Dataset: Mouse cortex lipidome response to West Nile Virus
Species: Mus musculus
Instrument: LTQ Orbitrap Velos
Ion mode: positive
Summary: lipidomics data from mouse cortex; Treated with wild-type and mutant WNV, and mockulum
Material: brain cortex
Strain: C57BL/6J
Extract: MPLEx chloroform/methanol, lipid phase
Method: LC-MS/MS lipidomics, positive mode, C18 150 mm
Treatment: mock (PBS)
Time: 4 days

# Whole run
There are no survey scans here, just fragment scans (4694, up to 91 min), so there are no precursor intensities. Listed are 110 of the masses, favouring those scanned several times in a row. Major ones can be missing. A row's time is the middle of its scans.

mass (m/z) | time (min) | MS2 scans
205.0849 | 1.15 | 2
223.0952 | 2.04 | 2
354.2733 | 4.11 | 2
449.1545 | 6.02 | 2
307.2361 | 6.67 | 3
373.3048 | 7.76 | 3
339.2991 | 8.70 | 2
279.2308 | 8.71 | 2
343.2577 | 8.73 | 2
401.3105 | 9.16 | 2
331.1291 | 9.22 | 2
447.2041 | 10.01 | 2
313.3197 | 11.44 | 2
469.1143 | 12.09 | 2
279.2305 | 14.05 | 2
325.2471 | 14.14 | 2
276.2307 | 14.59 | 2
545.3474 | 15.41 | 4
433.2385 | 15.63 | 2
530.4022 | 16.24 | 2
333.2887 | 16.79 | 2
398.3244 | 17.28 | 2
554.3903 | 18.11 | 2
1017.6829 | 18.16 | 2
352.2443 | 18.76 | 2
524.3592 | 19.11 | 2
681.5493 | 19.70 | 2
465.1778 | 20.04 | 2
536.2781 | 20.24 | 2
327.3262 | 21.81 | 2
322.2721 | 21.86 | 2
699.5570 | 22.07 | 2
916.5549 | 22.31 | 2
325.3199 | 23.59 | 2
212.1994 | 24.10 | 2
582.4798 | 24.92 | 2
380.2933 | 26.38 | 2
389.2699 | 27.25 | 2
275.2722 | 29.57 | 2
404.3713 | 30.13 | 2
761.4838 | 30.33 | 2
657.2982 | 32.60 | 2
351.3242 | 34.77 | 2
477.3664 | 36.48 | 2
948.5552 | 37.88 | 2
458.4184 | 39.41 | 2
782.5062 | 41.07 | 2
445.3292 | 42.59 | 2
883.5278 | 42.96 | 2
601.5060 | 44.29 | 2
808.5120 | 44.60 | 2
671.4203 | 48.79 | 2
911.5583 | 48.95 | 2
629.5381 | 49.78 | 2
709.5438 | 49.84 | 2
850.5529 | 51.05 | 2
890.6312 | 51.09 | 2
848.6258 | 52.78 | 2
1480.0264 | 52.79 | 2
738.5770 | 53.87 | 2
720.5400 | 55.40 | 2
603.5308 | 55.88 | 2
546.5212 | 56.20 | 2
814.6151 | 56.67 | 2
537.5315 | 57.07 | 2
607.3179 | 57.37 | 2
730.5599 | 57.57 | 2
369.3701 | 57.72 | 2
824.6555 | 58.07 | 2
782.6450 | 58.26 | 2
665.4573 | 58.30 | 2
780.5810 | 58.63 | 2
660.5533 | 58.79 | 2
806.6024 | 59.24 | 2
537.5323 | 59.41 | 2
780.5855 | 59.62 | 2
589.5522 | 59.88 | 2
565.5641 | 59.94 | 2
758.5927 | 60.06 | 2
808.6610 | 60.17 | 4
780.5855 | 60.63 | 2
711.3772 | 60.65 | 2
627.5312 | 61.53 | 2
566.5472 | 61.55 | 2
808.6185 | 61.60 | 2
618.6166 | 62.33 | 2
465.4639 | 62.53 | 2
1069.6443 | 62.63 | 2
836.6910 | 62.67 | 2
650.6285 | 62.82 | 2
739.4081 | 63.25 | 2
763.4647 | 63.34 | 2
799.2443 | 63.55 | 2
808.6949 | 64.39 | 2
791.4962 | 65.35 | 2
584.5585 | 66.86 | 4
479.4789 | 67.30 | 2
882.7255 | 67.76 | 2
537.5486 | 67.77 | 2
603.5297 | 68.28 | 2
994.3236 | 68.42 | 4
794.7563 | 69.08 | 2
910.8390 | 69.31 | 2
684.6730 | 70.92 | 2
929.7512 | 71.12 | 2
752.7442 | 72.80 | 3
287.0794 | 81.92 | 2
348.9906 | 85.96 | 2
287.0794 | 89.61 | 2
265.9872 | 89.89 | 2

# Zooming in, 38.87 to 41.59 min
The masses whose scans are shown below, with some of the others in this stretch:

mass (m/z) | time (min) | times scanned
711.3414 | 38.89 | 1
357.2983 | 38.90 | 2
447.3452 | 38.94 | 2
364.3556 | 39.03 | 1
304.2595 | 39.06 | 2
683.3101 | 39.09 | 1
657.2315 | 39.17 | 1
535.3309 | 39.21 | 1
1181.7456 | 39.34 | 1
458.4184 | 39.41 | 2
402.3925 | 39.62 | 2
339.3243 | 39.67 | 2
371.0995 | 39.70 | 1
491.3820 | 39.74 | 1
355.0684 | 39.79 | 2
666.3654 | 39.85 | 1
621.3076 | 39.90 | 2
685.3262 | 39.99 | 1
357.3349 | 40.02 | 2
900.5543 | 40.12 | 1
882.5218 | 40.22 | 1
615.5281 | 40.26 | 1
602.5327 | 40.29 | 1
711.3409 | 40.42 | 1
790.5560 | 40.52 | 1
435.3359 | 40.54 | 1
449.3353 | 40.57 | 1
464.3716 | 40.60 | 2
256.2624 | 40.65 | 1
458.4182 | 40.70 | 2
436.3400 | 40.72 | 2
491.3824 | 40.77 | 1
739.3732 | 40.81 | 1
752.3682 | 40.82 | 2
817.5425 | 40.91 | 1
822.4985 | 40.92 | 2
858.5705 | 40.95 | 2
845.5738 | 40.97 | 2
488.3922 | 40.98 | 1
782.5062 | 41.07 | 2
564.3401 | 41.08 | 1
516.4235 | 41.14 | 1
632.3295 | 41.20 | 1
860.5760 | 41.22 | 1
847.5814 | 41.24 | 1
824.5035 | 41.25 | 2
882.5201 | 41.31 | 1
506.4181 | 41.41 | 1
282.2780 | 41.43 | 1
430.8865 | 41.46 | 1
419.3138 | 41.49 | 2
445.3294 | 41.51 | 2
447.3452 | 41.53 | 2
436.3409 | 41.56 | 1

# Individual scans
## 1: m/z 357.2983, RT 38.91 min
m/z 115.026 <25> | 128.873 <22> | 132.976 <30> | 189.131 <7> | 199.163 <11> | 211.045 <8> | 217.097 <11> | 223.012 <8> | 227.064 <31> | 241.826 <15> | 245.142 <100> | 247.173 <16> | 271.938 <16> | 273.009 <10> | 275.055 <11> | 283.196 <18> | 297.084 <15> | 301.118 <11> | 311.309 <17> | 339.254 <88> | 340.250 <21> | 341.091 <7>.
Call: Ion formula probably C21H41O4+. This scan alone may not settle the call. Much of the strong signal is not assigned to this ion.

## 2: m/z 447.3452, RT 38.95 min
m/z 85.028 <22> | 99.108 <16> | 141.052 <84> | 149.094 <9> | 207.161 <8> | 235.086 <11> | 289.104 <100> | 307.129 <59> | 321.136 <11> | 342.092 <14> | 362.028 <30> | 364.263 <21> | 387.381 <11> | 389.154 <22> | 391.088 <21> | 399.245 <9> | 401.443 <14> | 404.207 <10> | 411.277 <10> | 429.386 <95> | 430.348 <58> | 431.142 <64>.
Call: Ion formula probably C28H47O4+. This scan alone may not settle the call. Much of the strong signal is not assigned to this ion.

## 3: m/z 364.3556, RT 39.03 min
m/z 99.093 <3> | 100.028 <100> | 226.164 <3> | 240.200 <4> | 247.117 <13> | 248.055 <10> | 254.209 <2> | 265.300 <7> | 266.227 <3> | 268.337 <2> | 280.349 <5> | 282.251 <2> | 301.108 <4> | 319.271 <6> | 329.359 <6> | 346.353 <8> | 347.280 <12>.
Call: Ion formula probably C24H46NO+. This scan alone may not settle the call. Much of the strong signal is not assigned to this ion.

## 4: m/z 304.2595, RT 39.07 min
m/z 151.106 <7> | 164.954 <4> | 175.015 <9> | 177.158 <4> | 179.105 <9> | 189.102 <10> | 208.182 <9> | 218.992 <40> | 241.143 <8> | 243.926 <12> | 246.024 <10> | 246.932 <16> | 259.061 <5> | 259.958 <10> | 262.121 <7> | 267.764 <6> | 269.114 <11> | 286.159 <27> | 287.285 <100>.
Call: The ion is C18H35NNaO+. This ion alone may not settle the call.

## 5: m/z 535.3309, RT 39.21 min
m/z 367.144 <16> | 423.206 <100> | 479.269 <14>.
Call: Precursor loses C4H8 to 479.269. Candidate ion formulas, none certain: C34H48O3P+ 0.24.

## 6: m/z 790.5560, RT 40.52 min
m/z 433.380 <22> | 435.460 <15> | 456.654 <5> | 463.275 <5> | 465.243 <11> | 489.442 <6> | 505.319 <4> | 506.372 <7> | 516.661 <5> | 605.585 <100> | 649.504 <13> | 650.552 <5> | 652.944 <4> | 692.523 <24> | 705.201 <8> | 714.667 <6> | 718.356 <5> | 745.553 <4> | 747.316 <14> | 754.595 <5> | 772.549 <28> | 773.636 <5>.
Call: Precursor loses H2O to 772.549. Ion formula probably C42H81NO10P+. This scan alone may not settle the call. Estimated probability 0.70.

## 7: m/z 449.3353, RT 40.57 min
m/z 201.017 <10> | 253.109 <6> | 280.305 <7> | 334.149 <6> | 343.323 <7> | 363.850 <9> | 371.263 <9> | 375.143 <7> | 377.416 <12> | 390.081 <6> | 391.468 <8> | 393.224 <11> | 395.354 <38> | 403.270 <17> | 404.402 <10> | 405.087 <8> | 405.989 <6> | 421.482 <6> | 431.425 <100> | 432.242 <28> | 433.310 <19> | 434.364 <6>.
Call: Ion formula probably C26H45N2O4+. This scan alone may not settle the call.

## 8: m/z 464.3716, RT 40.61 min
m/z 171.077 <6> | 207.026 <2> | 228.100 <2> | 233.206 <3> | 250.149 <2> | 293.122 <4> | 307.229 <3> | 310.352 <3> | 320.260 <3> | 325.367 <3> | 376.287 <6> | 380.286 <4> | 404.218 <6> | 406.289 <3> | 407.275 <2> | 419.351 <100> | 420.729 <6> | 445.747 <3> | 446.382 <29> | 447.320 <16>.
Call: Precursor loses CH3NO to 419.351. Ion formula probably C28H50NO4+. Estimated probability 0.76.

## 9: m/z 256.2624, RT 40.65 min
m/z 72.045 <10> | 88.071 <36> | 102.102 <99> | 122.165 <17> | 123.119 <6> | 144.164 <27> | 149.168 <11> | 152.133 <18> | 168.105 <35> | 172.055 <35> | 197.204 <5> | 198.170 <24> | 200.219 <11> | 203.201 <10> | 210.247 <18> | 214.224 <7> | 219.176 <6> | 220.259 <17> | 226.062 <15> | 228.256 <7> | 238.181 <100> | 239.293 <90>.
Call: Ion formula probably C16H34NO+. This scan alone may not settle the call.

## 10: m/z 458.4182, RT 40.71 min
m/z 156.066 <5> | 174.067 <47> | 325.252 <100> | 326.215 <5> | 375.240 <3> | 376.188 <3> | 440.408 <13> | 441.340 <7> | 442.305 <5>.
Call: Precursor loses H2O to 440.408. The ion is C27H56NO4+. This scan alone may not settle the call.

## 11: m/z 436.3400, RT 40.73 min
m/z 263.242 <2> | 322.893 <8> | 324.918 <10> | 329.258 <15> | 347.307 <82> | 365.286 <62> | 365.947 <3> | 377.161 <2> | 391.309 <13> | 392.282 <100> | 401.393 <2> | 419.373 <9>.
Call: Ion formula probably C26H46NO4+.

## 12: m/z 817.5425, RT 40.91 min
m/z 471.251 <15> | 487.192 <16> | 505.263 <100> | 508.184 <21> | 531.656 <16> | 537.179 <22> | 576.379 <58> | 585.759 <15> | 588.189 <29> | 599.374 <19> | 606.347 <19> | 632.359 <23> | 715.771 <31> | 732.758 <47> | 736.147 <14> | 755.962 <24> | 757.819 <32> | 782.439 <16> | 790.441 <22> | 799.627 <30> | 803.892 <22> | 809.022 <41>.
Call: Ion formula probably C48H73N4O7+. This ion alone may not settle the call.

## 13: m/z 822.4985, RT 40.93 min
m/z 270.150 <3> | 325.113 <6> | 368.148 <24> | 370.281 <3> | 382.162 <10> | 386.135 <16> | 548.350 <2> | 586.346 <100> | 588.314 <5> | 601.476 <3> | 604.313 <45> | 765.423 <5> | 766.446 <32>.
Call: C48H69N3NaO7+; most likely C48H69N3O7 as [M+Na]+. No structure assigned. This scan alone may not settle the call. Estimated probability 0.83.
Candidates for C48H69N3O7 [M+Na]+, with the chance of each: CC(C)(C)c1cc(Cn2c(=O)n(Cc3cc(C(C)(C)C)c(O)c(C(C)(C)C)c3)c(=O)n(Cc3cc(C(C)(C)C)c(O)c(C(C)(C)CO)c3)c2=O)cc(C(C)(C)C)c1O (in silico): 5%; CC(C)(C)c1cc(Cn2c(=O)n(Cc3cc(C(C)(C)C)c(O)c(C(C)(C)C)c3)c(=O)n(C(O)c3cc(C(C)(C)C)c(O)c(C(C)(C)C)c3)c2=O)cc(C(C)(C)C)c1O (in silico): 3%; CC(C)(C)c1cc(Cn2c(=O)n(Cc3cc(C(C)(C)C)c(O)c(C(C)(C)C)c3)c(=O)n(Cc3cc(C(C)(C)C)c(O)c(C(C)(C)C)c3O)c2=O)cc(C(C)(C)C)c1O (in silico): 3%; something else: 89%

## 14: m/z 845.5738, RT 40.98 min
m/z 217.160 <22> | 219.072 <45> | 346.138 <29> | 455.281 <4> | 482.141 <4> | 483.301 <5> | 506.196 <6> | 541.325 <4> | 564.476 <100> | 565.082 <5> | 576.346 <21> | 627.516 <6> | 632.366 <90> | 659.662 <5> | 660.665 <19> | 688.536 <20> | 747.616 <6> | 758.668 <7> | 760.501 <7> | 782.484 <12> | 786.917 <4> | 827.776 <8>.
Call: Ion formula probably C48H82N2O8P+. This scan alone may not settle the call.

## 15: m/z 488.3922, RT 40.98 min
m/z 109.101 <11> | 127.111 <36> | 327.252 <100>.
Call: Fragments: 327.252 C19H35O4+, 127.111 C8H15O+, 109.101 C8H13+. Ion formula probably C27H54NO6+.

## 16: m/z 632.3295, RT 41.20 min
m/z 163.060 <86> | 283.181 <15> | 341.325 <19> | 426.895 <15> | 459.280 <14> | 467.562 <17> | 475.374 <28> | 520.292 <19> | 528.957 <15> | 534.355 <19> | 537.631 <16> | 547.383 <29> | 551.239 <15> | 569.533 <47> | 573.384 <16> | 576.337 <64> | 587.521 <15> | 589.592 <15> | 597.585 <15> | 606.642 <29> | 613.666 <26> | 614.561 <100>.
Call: Precursor loses H3PO4 to 534.355. By mass alone: 163.060 C6H11O5+. Often a marker: 163.060 (hexose oxonium); isomers are possible.

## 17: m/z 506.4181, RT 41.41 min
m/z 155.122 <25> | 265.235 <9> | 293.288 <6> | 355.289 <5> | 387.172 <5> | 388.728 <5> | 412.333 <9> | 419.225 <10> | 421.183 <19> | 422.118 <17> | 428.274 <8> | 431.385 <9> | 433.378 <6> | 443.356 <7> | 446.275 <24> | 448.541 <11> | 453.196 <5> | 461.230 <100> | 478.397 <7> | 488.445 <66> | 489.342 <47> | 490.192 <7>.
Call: Ion formula probably C31H56NO4+. This scan alone may not settle the call. Much of the strong signal is not assigned to this ion.

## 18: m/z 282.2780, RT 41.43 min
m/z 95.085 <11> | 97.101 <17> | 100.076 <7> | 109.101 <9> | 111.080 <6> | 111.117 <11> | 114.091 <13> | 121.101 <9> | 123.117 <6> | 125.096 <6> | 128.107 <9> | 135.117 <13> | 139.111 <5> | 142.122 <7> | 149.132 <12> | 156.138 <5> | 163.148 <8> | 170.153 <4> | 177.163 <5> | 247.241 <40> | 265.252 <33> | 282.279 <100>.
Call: Precursor loses NH3 to 265.252, H2O + NH3 to 247.241. Fragment formulas: 265.252 C18H33O+, 247.241 C18H31+. Tentatively the lipid FA 18:1 amide (C18H35NO, [M+H]+). Estimated probability 0.50.

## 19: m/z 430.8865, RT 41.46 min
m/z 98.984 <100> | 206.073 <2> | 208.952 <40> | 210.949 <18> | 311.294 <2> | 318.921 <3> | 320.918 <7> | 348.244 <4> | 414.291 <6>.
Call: Reads as inorganic or metal-containing ion. Estimated probability 0.80.

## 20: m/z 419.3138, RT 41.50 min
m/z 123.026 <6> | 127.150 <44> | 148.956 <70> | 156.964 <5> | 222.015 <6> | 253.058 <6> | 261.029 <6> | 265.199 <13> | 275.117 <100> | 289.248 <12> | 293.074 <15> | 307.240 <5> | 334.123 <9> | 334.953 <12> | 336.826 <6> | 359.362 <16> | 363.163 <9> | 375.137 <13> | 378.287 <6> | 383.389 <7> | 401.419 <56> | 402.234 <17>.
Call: Ion formula probably C26H43O4+. This scan alone may not settle the call. Much of the strong signal is not assigned to this ion.

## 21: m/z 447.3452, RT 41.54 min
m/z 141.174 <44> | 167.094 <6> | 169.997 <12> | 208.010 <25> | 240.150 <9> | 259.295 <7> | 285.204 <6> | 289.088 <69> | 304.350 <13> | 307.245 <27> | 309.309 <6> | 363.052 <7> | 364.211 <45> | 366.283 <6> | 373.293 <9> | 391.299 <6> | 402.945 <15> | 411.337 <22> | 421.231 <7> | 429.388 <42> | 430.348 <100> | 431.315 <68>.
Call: Ion formula probably C28H47O4+. This scan alone may not settle the call. Much of the strong signal is not assigned to this ion.

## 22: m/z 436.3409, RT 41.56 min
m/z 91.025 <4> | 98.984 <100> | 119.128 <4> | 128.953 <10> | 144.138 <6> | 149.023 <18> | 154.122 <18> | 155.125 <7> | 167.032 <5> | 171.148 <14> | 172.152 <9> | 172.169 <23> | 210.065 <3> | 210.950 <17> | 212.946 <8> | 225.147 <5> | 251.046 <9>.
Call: Ion formula probably C26H46NO4+. This scan alone may not settle the call. Much of the strong signal is not assigned to this ion.

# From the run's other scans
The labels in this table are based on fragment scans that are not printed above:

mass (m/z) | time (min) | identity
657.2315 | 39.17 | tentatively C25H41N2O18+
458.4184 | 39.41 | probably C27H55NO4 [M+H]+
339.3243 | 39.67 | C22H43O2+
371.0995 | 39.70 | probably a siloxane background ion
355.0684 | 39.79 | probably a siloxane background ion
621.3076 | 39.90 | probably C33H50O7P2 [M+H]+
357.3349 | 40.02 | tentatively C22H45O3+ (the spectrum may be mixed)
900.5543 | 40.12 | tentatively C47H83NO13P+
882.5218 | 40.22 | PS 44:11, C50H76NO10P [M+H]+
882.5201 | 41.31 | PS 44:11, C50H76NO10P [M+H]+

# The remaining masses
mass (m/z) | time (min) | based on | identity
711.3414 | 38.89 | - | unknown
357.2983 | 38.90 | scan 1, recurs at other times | tentatively C21H41O4+ (the spectrum may be mixed) (perhaps background, or a peak's tail)
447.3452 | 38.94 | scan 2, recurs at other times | tentatively C28H47O4+ (the spectrum may be mixed) (perhaps background, or a peak's tail)
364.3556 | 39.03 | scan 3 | tentatively C24H46NO+ (the spectrum may be mixed)
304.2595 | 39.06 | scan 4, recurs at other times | probably C18H35NNaO+ (perhaps background, or a peak's tail)
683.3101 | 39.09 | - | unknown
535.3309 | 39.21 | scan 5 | unknown
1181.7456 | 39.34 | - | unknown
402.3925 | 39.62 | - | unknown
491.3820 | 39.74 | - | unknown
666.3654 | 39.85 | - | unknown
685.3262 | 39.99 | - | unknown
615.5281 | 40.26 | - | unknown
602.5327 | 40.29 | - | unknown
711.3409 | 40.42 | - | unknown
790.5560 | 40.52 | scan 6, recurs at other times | tentatively C42H81NO10P+ (perhaps background, or a peak's tail)
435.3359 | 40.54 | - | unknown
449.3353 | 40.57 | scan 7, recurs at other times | tentatively C26H45N2O4+ (perhaps background, or a peak's tail)
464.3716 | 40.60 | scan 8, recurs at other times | tentatively C28H50NO4+ (perhaps background, or a peak's tail)
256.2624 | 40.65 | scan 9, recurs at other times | tentatively C16H34NO+ (perhaps background, or a peak's tail)
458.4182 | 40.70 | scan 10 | probably C27H56NO4+
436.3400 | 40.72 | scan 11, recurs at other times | tentatively C26H46NO4+ (perhaps background, or a peak's tail)
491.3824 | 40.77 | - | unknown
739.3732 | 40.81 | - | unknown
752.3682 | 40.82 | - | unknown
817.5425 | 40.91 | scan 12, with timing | probably [M+NH4]+ of the molecule that gives 822.4985 (C48H69N3O7)
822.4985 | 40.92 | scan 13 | probably C48H69N3O7 [M+Na]+
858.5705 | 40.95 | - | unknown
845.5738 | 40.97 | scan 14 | tentatively C48H82N2O8P+
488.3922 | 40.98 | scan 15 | tentatively C27H54NO6+
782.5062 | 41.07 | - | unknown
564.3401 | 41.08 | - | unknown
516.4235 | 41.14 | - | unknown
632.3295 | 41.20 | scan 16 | unknown
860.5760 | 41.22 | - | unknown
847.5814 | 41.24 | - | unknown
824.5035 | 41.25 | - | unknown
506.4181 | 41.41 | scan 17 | tentatively C31H56NO4+ (the spectrum may be mixed)
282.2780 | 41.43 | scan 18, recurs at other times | tentatively FA 18:1 amide, C18H35NO [M+H]+, usually a lab contaminant (perhaps background, or a peak's tail)
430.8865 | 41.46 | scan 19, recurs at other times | probably an inorganic or metal-containing ion (perhaps background, or a peak's tail)
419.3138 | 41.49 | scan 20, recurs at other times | tentatively C26H43O4+ (the spectrum may be mixed) (perhaps background, or a peak's tail)
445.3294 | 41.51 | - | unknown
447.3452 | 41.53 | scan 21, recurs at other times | tentatively C28H47O4+ (the spectrum may be mixed) (perhaps background, or a peak's tail)
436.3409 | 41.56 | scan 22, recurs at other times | tentatively C26H46NO4+ (the spectrum may be mixed) (perhaps background, or a peak's tail)

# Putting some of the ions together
- At 40.92 min, 2 masses probably come from one molecule, C48H69N3O7: 822.4985 [M+Na]+ and 817.5425 [M+NH4]+.